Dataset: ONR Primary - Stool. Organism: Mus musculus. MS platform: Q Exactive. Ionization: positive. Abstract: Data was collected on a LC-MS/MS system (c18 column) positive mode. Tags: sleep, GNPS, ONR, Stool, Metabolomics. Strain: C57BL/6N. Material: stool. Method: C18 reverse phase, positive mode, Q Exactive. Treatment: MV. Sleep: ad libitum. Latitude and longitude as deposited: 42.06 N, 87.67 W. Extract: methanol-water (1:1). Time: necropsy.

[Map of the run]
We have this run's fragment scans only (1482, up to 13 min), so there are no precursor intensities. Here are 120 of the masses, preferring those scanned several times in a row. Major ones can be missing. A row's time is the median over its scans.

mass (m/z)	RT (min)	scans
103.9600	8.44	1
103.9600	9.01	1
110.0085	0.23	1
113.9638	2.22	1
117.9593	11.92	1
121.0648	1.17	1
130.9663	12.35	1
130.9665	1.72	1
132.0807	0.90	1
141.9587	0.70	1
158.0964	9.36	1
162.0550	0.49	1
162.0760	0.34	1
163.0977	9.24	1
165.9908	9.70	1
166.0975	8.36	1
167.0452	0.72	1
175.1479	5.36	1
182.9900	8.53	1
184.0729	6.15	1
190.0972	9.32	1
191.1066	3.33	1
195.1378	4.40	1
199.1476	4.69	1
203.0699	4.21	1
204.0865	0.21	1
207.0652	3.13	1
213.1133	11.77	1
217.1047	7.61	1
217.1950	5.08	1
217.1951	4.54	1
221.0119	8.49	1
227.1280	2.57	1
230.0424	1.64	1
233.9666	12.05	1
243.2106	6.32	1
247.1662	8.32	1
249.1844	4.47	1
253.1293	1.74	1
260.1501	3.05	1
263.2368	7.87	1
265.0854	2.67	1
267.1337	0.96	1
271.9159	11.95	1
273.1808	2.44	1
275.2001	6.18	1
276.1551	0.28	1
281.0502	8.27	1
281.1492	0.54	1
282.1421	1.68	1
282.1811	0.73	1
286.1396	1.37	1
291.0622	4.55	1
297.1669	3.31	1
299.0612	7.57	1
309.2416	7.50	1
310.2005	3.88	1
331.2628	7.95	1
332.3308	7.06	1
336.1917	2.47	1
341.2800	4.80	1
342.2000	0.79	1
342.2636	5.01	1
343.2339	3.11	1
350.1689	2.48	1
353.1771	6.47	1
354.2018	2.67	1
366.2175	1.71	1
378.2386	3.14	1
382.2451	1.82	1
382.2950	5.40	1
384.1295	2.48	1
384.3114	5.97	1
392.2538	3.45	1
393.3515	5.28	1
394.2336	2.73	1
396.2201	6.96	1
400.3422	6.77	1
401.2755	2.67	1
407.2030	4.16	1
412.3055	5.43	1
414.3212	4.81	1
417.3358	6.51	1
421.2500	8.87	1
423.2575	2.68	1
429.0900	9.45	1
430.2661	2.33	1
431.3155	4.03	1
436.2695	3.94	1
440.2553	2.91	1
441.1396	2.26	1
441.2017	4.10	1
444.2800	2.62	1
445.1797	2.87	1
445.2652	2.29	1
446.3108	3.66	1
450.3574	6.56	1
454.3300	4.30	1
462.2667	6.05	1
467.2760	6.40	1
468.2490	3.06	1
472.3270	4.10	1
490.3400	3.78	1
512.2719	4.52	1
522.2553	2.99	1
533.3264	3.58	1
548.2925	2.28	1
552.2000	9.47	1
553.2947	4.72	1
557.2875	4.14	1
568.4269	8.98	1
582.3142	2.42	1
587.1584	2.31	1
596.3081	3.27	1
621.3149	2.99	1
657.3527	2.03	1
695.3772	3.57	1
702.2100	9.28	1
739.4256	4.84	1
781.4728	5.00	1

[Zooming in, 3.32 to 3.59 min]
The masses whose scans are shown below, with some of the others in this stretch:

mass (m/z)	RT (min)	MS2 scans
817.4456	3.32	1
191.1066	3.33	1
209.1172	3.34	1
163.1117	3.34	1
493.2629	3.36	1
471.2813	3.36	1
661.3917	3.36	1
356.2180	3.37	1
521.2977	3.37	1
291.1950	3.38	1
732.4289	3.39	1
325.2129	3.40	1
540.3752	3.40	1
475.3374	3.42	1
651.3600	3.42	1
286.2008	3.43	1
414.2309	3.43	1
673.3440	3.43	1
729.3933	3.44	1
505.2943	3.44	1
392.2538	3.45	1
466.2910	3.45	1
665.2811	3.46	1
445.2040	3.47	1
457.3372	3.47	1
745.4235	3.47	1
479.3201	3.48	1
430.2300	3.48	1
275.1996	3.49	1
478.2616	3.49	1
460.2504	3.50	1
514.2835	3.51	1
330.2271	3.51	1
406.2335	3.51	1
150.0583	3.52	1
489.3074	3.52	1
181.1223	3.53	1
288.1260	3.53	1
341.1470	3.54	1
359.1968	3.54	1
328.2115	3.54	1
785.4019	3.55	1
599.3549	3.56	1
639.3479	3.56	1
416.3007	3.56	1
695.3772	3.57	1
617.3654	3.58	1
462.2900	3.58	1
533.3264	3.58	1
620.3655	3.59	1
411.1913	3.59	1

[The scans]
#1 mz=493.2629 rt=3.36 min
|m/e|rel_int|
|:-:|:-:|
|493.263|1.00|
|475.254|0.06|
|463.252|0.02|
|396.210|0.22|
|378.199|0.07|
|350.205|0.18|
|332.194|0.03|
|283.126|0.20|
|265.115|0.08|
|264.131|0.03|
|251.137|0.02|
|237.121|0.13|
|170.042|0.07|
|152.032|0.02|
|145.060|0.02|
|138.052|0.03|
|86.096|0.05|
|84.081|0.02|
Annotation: Ion C22H38N4NaO7+, likely [M+Na]+ of C22H38N4O7; structure open. (p = 0.99).
Fragment ions: 84.081 C5H10N+; 86.096 C5H12N+; 138.052 C5H9NNaO2+; 145.060 C5H9N2O3+; 152.032 C5H7NNaO3+; 170.042 C5H9NNaO4+; 237.121 C10H18N2NaO3+; 251.137 C11H20N2NaO3+; 264.131 C11H19N3NaO3+; 265.115 C11H18N2NaO4+; 332.194 C16H27N3NaO3+; 350.205 C16H29N3NaO4+; 378.199 C17H29N3NaO5+; 396.210 C17H31N3NaO6+; 463.252 C21H36N4NaO6+; 475.254 C22H36N4NaO6+; 493.263 C22H38N4NaO7+ precursor

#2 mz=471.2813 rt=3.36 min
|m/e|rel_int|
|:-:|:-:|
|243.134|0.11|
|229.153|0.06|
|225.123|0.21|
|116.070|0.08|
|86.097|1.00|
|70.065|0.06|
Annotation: Appears at about the same time as scan 1, and the two masses fit one molecule, C22H38N4O7, as [M+Na]+ there and [M+H]+ here. The ion is then C22H39N4O7+.
Fragment ions: 70.065 C4H8N+; 86.097 C5H12N+; 116.070 C5H10NO2+; 225.123 C11H17N2O3+; 243.134 C11H19N2O4+

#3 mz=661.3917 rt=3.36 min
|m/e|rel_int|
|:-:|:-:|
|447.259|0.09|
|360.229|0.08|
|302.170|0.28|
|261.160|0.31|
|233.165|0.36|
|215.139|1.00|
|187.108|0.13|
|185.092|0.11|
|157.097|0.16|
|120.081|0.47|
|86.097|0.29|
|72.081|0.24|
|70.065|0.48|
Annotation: Ion C33H53N6O8+, likely [M+H]+ of C33H52N6O8; structure open. (p = 0.99). Class: Polypeptides.
Fragment ions: 70.065 C4H8N+; 72.081 C4H10N+; 86.097 C5H12N+; 120.081 C8H10N+; 157.097 C7H13N2O2+; 185.092 C8H13N2O3+; 187.108 C8H15N2O3+; 215.139 C10H19N2O3+; 233.165 C14H21N2O+; 261.160 C15H21N2O2+; 302.170 C13H24N3O5+; 447.259 C23H35N4O5+
Chance of each structure for C33H52N6O8 [M+H]+: 0.14 CC(C)CC(NC(=O)C(N)Cc1ccccc1)C(=O)NC(C(=O)NC(CO)C(=O)N1CCCC1C(=O)NC(C(=O)O)C(C)C)C(C)C (in silico); 0.86 other

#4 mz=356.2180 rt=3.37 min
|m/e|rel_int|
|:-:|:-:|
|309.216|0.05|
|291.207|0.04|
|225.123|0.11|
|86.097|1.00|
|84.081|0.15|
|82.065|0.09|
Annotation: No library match. Tentative formulas, best first: C17H30N3O5+, score 0.84. Top candidate: [M+H]+ of C17H29N3O5. Assuming C17H30N3O5+: fragment formulas: 225.123 C11H17N2O3+, 86.097 C5H12N+, 84.081 C5H10N+, 82.065 C5H8N+.

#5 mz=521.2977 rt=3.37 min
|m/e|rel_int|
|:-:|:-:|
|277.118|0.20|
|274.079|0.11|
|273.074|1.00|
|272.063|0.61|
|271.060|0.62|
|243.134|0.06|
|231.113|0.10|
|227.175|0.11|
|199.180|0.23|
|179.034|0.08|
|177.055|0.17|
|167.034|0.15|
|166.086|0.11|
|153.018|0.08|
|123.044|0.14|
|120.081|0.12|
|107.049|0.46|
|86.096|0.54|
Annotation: Tentative composition C26H41N4O7+. A better scan would help confirm this. (p = 0.75).
Fragment ions: 86.096 C5H12N+; 107.049 C7H7O+; 120.081 C8H10N+; 123.044 C7H7O2+; 153.018 C7H5O4+; 166.086 C9H12NO2+; 167.034 C8H7O4+; 177.055 C10H9O3+; 179.034 C9H7O4+; 199.180 C11H23N2O+; 227.175 C12H23N2O2+; 231.113 C13H15N2O2+; 243.134 C11H19N2O4+; 271.060 C15H11O5+; 272.063 C10H12N2O7+•; 273.074 C13H11N3O4+•; 277.118 C14H17N2O4+

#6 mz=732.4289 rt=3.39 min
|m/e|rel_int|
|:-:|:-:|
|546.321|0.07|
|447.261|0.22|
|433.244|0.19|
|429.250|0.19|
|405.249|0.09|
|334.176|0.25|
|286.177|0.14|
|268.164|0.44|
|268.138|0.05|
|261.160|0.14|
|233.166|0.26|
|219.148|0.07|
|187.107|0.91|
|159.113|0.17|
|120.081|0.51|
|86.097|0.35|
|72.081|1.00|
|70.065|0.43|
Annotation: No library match. Formula: undetermined. Fragments with one fitting formula: 159.113 C7H15N2O2+, 120.081 C8H10N+, 86.097 C5H12N+, 72.081 C4H10N+, 70.065 C4H8N+.

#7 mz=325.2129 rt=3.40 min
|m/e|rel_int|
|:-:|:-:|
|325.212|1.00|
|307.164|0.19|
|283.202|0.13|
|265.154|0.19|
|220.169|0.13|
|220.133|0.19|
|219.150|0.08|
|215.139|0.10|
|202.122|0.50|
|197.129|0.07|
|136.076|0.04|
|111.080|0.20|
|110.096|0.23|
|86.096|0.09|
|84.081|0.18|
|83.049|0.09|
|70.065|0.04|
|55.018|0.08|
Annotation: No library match. Formula: undetermined. Mass differences fit C2H2O to 283.202. Fragments with one fitting formula: 136.076 C8H10NO+, 111.080 C7H11O+, 110.096 C7H12N+, 86.096 C5H12N+, 84.081 C5H10N+, 83.049 C5H7O+, 70.065 C4H8N+, 55.018 C3H3O+.

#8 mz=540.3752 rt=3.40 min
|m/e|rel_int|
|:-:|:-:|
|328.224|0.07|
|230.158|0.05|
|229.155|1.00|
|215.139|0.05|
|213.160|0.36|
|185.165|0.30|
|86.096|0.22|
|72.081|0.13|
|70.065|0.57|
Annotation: Ion C27H50N5O6+, likely [M+H]+ of C27H49N5O6; structure open. (p = 0.98).
Fragment ions: 70.065 C4H8N+; 72.081 C4H10N+; 86.096 C5H12N+; 185.165 C10H21N2O+; 213.160 C11H21N2O2+; 215.139 C10H19N2O3+; 229.155 C11H21N2O3+; 328.224 C16H30N3O4+

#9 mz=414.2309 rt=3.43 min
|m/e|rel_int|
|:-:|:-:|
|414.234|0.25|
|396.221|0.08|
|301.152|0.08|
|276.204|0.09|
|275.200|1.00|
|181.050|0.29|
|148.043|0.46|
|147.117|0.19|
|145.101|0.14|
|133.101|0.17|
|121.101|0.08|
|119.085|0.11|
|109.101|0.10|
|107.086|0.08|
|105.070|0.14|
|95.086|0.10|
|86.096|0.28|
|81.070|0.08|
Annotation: Ion C21H36NO5S+, likely [M+H]+ of C21H35NO5S; structure open. (p = 0.88).
Fragment ions: 81.070 C6H9+; 86.096 C5H12N+; 95.086 C7H11+; 105.070 C8H9+; 107.086 C8H11+; 109.101 C8H13+; 119.085 C9H11+; 121.101 C9H13+; 133.101 C10H13+; 145.101 C11H13+; 147.117 C11H15+; 148.043 C5H10NO2S+; 181.050 C9H9O4+; 275.200 C18H27O2+; 396.221 C21H34NO4S+; 414.234 C21H36NO5S+ precursor

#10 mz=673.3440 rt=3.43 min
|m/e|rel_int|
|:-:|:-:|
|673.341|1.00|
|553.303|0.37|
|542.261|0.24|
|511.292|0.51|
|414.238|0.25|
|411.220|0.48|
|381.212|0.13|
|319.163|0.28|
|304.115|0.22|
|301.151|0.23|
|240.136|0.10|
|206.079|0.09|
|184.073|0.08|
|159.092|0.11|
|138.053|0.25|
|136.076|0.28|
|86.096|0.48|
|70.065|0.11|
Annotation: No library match. Formula: undetermined. Mass differences fit C6H10O5 to 511.292. Fragments with one fitting formula: 159.092 C10H11N2+, 136.076 C8H10NO+, 86.096 C5H12N+, 70.065 C4H8N+.

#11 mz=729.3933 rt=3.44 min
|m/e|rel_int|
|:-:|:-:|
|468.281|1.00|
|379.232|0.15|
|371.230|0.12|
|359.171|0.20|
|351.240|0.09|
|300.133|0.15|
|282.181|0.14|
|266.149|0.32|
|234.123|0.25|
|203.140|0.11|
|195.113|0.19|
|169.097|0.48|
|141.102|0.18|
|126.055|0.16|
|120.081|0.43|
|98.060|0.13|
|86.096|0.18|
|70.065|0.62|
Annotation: Ion C35H53N8O9+, likely [M+H]+ of C35H52N8O9; structure open. (p = 0.91). Class: Polypeptides.
Fragment ions: 70.065 C4H8N+; 86.096 C5H12N+; 98.060 C5H8NO+; 120.081 C8H10N+; 126.055 C6H8NO2+; 141.102 C7H13N2O+; 169.097 C8H13N2O2+; 195.113 C10H15N2O2+; 234.123 C12H16N3O2+; 266.149 C13H20N3O3+; 282.181 C14H24N3O3+; 300.133 C16H18N3O3+; 351.240 C18H31N4O3+; 379.232 C18H35O8+; 468.281 C22H38N5O6+
Chance of each structure for C35H52N8O9 [M+H]+: 0.19 CC(C)CC(NC(=O)C(C)NC(=O)C1CCCN1C(=O)C1CCCN1C(=O)C(Cc1ccccc1)NC(=O)C(N)CC(N)=O)C(=O)NC(C)C(=O)O (in silico); 0.81 other

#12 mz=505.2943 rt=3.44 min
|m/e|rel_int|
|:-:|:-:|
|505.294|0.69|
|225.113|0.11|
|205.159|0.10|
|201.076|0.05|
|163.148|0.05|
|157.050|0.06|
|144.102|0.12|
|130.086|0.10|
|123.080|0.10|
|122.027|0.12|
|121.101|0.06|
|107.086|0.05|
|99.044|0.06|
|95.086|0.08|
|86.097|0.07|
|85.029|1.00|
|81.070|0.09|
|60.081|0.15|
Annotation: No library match. Tentative formulas, best first: C24H45N2O7S+, score 0.20. Fragments with one fitting formula: 163.148 C12H19+, 157.050 C7H9O4+, 144.102 C7H14NO2+, 130.086 C6H12NO2+, 123.080 C8H11O+, 121.101 C9H13+, 107.086 C8H11+, 99.044 C5H7O2+, 95.086 C7H11+, 86.097 C5H12N+, 85.029 C4H5O2+, 81.070 C6H9+, 60.081 C3H10N+.

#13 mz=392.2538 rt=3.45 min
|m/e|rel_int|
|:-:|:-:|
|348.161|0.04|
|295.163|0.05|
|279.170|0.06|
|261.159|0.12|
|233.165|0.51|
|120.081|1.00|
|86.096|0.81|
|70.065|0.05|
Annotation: Ion C21H34N3O4+, likely [M+H]+ of C21H33N3O4; structure open. (p = 0.93). Class: Polypeptides.
Fragment ions: 70.065 C4H8N+; 86.096 C5H12N+; 120.081 C8H10N+; 233.165 C14H21N2O+; 261.159 C15H21N2O2+; 279.170 C15H23N2O3+
Chance of each structure for C21H33N3O4 [M+H]+: 0.14 Leu-Leu-Phe, CC(C)CC(N)C(=O)NC(CC(C)C)C(=O)NC(Cc1ccccc1)C(=O)O; 0.05 Ile-Leu-Phe, CCC(C)C(N)C(=O)NC(CC(C)C)C(=O)NC(Cc1ccccc1)C(=O)O; 0.04 Ile-Ile-Phe, CCC(C)C(N)C(=O)NC(C(=O)NC(Cc1ccccc1)C(=O)O)C(C)CC; 0.03 Leu-Ile-Phe, CCC(C)C(NC(=O)C(N)CC(C)C)C(=O)NC(Cc1ccccc1)C(=O)O; 0.74 other

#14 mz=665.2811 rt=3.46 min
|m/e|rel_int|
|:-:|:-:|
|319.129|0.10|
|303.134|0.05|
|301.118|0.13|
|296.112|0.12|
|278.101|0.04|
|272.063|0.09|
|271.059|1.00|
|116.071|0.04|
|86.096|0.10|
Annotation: Tentative composition C34H41N4O10+. A better scan would help confirm this. (p = 0.70).
Fragment ions: 86.096 C5H12N+; 116.071 C5H10NO2+; 271.059 C15H11O5+; 296.112 C14H18NO6+; 301.118 C16H17N2O4+; 303.134 C16H19N2O4+; 319.129 C16H19N2O5+

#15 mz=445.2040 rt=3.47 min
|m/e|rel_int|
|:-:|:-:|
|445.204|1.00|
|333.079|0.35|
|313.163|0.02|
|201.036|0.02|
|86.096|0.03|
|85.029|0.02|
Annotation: Tentatively 1-Octen-3-yl primeveroside, C=CC(CCCCC)OC1OC(COC2OCC(O)C(O)C2O)C(O)C(O)C1O or a related isomer (C19H34O10, [M+Na]+). (p = 0.59). Class: Fatty Acyls. A better scan would help confirm this.
Fragment ions: 85.029 C4H5O2+; 201.036 C6H10NaO6+; 313.163 C14H26NaO6+; 333.079 C11H18NaO10+; 445.204 C19H34NaO10+ precursor
Chance of each structure for C19H34O10 [M+Na]+: 0.30 1-Octen-3-yl primeveroside, C=CC(CCCCC)OC1OC(COC2OCC(O)C(O)C2O)C(O)C(O)C1O; 0.70 other

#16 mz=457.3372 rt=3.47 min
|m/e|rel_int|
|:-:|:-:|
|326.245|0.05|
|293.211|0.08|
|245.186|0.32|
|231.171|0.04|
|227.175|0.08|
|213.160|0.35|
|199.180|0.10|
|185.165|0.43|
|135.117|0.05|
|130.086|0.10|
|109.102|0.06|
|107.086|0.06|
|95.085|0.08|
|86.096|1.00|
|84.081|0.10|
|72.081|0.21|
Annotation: Ion C23H45N4O5+, likely [M+H]+ of C23H44N4O5; structure open. (p = 0.96).
Fragment ions: 72.081 C4H10N+; 84.081 C5H10N+; 86.096 C5H12N+; 95.085 C7H11+; 107.086 C8H11+; 109.102 C8H13+; 130.086 C6H12NO2+; 135.117 C10H15+; 185.165 C10H21N2O+; 199.180 C11H23N2O+; 213.160 C11H21N2O2+; 227.175 C12H23N2O2+; 231.171 C11H23N2O3+; 245.186 C12H25N2O3+; 293.211 C18H29O3+

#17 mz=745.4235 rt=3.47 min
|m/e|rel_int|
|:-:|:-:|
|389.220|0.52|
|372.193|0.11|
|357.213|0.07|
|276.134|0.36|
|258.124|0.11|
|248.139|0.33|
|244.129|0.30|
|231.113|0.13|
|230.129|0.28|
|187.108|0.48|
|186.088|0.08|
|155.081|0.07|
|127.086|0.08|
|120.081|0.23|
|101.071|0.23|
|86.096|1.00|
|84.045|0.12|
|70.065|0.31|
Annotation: Tentative composition C36H57N8O9+. (p = 0.69). Class: Polypeptides.
Fragment ions: 70.065 C4H8N+; 84.045 C4H6NO+; 86.096 C5H12N+; 101.071 C4H9N2O+; 120.081 C8H10N+; 127.086 C6H11N2O+; 155.081 C7H11N2O2+; 187.108 C8H15N2O3+; 230.129 C13H16N3O+; 231.113 C13H15N2O2+; 244.129 C10H18N3O4+; 248.139 C13H18N3O2+; 258.124 C14H16N3O2+; 276.134 C14H18N3O3+; 389.220 C21H25N8+

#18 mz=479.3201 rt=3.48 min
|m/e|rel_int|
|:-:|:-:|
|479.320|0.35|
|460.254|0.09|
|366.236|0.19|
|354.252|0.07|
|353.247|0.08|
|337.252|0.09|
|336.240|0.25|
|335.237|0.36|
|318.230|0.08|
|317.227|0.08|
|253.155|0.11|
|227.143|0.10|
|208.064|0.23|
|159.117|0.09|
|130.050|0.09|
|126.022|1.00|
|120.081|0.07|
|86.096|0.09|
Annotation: Comes out with scan 16, and together they fit one molecule, C23H44N4O5, as [M+H]+ there and [M+Na]+ here. That would make the ion C23H44N4NaO5+.
Fragment ions: 86.096 C5H12N+; 120.081 C8H10N+; 130.050 C5H8NO3+; 159.117 C12H15+; 227.143 C16H19O+; 253.155 C13H21N2O3+; 366.236 C17H33N3NaO4+; 479.320 C23H44N4NaO5+ precursor

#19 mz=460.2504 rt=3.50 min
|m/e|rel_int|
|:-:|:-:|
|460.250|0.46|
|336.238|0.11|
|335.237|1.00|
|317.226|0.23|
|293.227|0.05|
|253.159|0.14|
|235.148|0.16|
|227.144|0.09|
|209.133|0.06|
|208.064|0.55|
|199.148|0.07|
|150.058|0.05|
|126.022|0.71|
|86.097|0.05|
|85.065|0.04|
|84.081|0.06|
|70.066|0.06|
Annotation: Tentative composition C26H38NO4S+. (p = 0.52).
Fragment ions: 70.066 C4H8N+; 84.081 C5H10N+; 85.065 C5H9O+; 86.097 C5H12N+; 126.022 C2H8NO3S+; 150.058 C5H12NO2S+; 199.148 C15H19+; 208.064 C7H14NO4S+; 209.133 C16H17+; 227.144 C16H19O+; 235.148 C18H19+; 253.159 C18H21O+; 293.227 C22H29+; 317.226 C24H29+; 335.237 C24H31O+; 460.250 C26H38NO4S+ precursor

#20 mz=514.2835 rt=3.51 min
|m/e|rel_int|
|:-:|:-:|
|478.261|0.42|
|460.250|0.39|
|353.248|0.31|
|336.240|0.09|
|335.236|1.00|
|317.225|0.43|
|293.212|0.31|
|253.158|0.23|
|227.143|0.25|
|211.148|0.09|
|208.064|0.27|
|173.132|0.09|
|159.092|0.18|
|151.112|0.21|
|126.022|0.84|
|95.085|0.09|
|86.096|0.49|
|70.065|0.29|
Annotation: Tentatively 7-oxo-taurodeoxycholate, CC(CCC(=O)NCCS(=O)(=O)O)C1CCC2C3C(=O)CC4CC(O)CCC4(C)C3CC(O)C12C (C26H43NO7S, [M+H]+). (p = 0.51). Class: Steroids and steroid derivatives.
Fragment ions: 70.065 C4H8N+; 86.096 C5H12N+; 95.085 C7H11+; 126.022 C2H8NO3S+; 151.112 C10H15O+; 173.132 C13H17+; 208.064 C7H14NO4S+; 211.148 C16H19+; 227.143 C16H19O+; 253.158 C18H21O+; 293.212 C18H29O3+; 317.225 C24H29+; 335.236 C24H31O+; 353.248 C24H33O2+; 460.250 C26H38NO4S+; 478.261 C26H40NO5S+
Chance of each structure for C26H43NO7S [M+H]+: 0.51 7-oxo-taurodeoxycholate, CC(CCC(=O)NCCS(=O)(=O)O)C1CCC2C3C(=O)CC4CC(O)CCC4(C)C3CC(O)C12C; 0.49 other

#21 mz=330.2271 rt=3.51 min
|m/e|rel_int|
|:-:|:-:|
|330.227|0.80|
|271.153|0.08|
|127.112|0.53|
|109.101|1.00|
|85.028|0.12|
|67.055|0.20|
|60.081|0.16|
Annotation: Ion C17H32NO5+, likely [M+H]+ of C17H31NO5; structure open. (p = 0.90).
Fragment ions: 60.081 C3H10N+; 67.055 C5H7+; 85.028 C4H5O2+; 109.101 C8H13+; 127.112 C8H15O+; 271.153 C14H23O5+; 330.227 C17H32NO5+ precursor

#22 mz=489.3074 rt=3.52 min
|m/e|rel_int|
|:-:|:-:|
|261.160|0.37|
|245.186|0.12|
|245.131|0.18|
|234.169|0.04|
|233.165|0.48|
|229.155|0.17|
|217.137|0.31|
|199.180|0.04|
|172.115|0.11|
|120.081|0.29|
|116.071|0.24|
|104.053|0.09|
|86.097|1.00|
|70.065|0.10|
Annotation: Composition C26H41N4O5+; not identified further. (p = 0.95). Class: Polypeptides. A better scan would help confirm this.
Fragment ions: 70.065 C4H8N+; 86.097 C5H12N+; 116.071 C5H10NO2+; 120.081 C8H10N+; 199.180 C11H23N2O+; 229.155 C11H21N2O3+; 233.165 C14H21N2O+; 245.131 C19H17+; 245.186 C12H25N2O3+; 261.160 C15H21N2O2+

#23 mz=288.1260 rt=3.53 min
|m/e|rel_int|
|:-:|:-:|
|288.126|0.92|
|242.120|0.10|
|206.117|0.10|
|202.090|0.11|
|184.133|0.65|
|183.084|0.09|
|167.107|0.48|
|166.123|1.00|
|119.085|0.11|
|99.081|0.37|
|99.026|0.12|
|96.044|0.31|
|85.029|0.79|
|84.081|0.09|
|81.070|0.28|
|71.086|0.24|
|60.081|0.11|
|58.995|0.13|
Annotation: Composition C13H22NO4S+; not identified further. (p = 0.95). Class: Carboxylic acids and derivatives.
Fragment ions: 58.995 C2H3S+; 60.081 C3H10N+; 71.086 C5H11+; 81.070 C6H9+; 84.081 C5H10N+; 85.029 C4H5O2+; 96.044 C5H6NO+; 99.026 C5H7S+; 99.081 C6H11O+; 119.085 C9H11+; 166.123 C10H16NO+; 167.107 C10H15O2+; 183.084 C10H15OS+; 184.133 C10H18NO2+; 202.090 C9H16NO2S+; 206.117 C12H16NO2+; 288.126 C13H22NO4S+ precursor

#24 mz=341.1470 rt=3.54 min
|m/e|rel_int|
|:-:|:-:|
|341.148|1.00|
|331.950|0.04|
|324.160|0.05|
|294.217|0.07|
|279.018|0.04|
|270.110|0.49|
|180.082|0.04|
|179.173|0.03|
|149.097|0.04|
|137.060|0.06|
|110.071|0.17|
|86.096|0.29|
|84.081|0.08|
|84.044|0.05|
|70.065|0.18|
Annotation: Tentative composition C17H22N2NaO4+. (p = 0.74).
Fragment ions: 70.065 C4H8N+; 84.044 C4H6NO+; 84.081 C5H10N+; 86.096 C5H12N+; 137.060 C8H9O2+; 270.110 C14H17NNaO3+; 341.148 C17H22N2NaO4+ precursor

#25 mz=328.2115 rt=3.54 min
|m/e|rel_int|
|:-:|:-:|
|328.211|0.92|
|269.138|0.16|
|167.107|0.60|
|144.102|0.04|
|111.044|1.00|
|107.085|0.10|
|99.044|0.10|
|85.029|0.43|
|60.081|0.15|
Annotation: Fragments are those of a acylcarnitine. Mass fits CAR 10:2;O, C17H29NO5, as [M+H]+. The places of the oxygens and of any double bond are not determined.
Fragment ions: 60.081 C3H10N+; 85.029 C4H5O2+; 99.044 C5H7O2+; 107.085 C8H11+; 111.044 C6H7O2+; 144.102 C7H14NO2+; 167.107 C10H15O2+; 269.138 C14H21O5+; 328.211 C17H30NO5+ precursor

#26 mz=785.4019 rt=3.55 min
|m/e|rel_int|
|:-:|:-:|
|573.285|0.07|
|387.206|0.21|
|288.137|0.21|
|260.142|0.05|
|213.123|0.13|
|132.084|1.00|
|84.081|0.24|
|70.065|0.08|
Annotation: Ion C38H57N8O8S+, likely [M+H]+ of C38H56N8O8S; structure open. (p = 0.78).
Fragment ions: 70.065 C4H8N+; 84.081 C5H10N+; 132.084 C6H14NS+
Chance of each structure for C38H56N8O8S [M+H]+: 0.10 CSCCC(C(=O)NC(CCC(N)=O)C(=O)NC(C(=O)NC(Cc1c[nH]c2ccccc12)C(=O)N1CCCC1C(=O)N1CCCC1C(=O)O)C(C)C)N(C)C (in silico); 0.90 other

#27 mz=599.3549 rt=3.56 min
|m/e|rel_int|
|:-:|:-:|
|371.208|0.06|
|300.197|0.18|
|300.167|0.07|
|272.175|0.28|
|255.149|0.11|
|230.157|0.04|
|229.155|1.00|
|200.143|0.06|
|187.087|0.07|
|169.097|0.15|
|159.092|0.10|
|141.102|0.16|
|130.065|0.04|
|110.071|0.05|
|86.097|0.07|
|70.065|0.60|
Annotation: Ion C31H47N6O6+, likely [M+H]+ of C31H46N6O6; structure open. (p = 0.98). Class: Polypeptides.
Fragment ions: 70.065 C4H8N+; 86.097 C5H12N+; 110.071 C5H8N3+; 130.065 C9H8N+; 141.102 C7H13N2O+; 159.092 C10H11N2+; 169.097 C8H13N2O2+; 187.087 C11H11N2O+; 200.143 C14H18N+; 229.155 C11H21N2O3+; 255.149 C16H19N2O+; 272.175 C16H22N3O+; 300.167 C12H22N5O4+; 371.208 C20H27N4O3+

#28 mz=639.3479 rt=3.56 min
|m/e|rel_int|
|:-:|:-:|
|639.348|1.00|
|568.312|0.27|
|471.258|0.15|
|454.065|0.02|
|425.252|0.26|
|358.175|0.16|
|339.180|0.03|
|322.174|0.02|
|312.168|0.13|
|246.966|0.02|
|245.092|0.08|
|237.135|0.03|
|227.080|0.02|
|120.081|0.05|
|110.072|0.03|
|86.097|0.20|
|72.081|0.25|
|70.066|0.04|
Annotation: Ion C31H48N6NaO7+, likely [M+Na]+ of C31H48N6O7; structure open. (p = 0.89). Class: Polypeptides. This ion alone may not settle the call.
Fragment ions: 70.066 C4H8N+; 72.081 C4H10N+; 86.097 C5H12N+; 110.072 C5H8N3+; 120.081 C8H10N+; 227.080 C11H12N2NaO2+; 237.135 C11H17N4O2+; 245.092 C13H13N2O3+; 312.168 C16H23N3NaO2+; 322.174 C14H25N3NaO4+; 471.258 C23H36N4NaO5+; 639.348 C31H48N6NaO7+ precursor

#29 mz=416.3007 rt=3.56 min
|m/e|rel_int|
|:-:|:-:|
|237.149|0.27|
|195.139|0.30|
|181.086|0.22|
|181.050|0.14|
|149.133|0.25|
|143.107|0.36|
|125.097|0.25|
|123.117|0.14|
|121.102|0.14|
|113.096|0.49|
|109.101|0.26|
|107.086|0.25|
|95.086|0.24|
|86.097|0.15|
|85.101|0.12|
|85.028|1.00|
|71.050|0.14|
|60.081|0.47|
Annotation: acylcarnitine; CAR 15:1;O2; C22H41NO6; [M+H]+. The places of the oxygens and of any double bond are not determined.
Fragment ions: 60.081 C3H10N+; 71.050 C4H7O+; 85.028 C4H5O2+; 85.101 C6H13+; 86.097 C5H12N+; 95.086 C7H11+; 107.086 C8H11+; 109.101 C8H13+; 113.096 C7H13O+; 121.102 C9H13+; 123.117 C9H15+; 125.097 C8H13O+; 143.107 C8H15O2+; 149.133 C11H17+; 181.050 C9H9O4+; 181.086 C10H13O3+; 195.139 C12H19O2+

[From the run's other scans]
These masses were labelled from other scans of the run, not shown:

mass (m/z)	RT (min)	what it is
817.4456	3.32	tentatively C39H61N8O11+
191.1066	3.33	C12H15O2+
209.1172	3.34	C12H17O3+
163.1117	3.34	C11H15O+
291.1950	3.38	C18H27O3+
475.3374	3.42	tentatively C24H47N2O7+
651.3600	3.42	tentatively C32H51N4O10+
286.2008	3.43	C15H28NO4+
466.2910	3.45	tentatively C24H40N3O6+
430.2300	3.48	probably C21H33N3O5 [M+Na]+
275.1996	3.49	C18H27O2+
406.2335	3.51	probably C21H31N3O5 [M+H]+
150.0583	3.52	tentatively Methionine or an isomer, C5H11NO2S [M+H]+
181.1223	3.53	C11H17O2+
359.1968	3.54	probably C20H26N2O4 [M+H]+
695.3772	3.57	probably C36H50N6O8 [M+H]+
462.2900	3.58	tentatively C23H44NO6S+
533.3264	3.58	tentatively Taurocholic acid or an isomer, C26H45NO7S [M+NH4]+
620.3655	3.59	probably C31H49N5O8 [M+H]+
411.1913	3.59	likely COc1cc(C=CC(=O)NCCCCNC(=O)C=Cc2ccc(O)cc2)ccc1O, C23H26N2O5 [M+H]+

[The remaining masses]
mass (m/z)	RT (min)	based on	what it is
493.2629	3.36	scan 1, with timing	probably [M+Na]+ of the molecule that gives 471.2813 (C22H38N4O7)
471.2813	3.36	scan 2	probably C22H38N4O7 [M+H]+
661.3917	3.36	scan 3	probably C33H52N6O8 [M+H]+
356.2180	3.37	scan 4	unassigned
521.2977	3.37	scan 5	tentatively C26H41N4O7+
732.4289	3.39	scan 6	unassigned
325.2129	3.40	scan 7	unassigned
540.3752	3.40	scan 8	probably C27H49N5O6 [M+H]+
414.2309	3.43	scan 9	probably C21H35NO5S [M+H]+
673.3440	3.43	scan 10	unassigned
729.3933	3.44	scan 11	probably C35H52N8O9 [M+H]+
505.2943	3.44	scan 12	unassigned
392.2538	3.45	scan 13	probably C21H33N3O4 [M+H]+
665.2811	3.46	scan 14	tentatively C34H41N4O10+
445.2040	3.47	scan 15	tentatively 1-Octen-3-yl primeveroside or an isomer, C19H34O10 [M+Na]+
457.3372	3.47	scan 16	probably C23H44N4O5 [M+H]+
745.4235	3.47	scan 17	tentatively C36H57N8O9+
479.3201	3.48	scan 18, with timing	probably [M+Na]+ of the molecule that gives 457.3372 (C23H44N4O5)
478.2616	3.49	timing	probably [M+H-2H2O]+ of the molecule that gives 514.2835 (tentatively 7-oxo-taurodeoxycholate)
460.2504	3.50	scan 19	tentatively C26H38NO4S+
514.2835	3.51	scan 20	tentatively 7-oxo-taurodeoxycholate, C26H43NO7S [M+H]+
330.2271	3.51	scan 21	probably C17H31NO5 [M+H]+
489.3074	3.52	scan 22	probably C26H41N4O5+
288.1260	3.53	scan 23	C13H22NO4S+
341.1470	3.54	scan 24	tentatively C17H22N2NaO4+
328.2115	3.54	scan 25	CAR 10:2;O, C17H29NO5 [M+H]+
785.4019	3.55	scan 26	probably C38H56N8O8S [M+H]+
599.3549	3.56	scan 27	probably C31H46N6O6 [M+H]+
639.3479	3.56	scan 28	probably C31H48N6O7 [M+Na]+
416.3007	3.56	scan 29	CAR 15:1;O2, C22H41NO6 [M+H]+
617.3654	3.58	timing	probably [M+H]+ of the molecule that gives 639.3479 (C31H48N6O7)

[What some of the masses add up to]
- At 3.36 min, 2 masses probably come from one molecule, C22H38N4O7: 471.2813 [M+H]+ and 493.2629 [M+Na]+.
- At 3.47 min, 2 masses probably come from one molecule, C23H44N4O5: 457.3372 [M+H]+ and 479.3201 [M+Na]+.
- At 3.51 min, 2 masses probably come from one molecule, tentatively 7-oxo-taurodeoxycholate (C26H43NO7S): 514.2835 [M+H]+ and 478.2616 [M+H-2H2O]+.
- At 3.56 min, 2 masses probably come from one molecule, C31H48N6O7: 639.3479 [M+Na]+ and 617.3654 [M+H]+.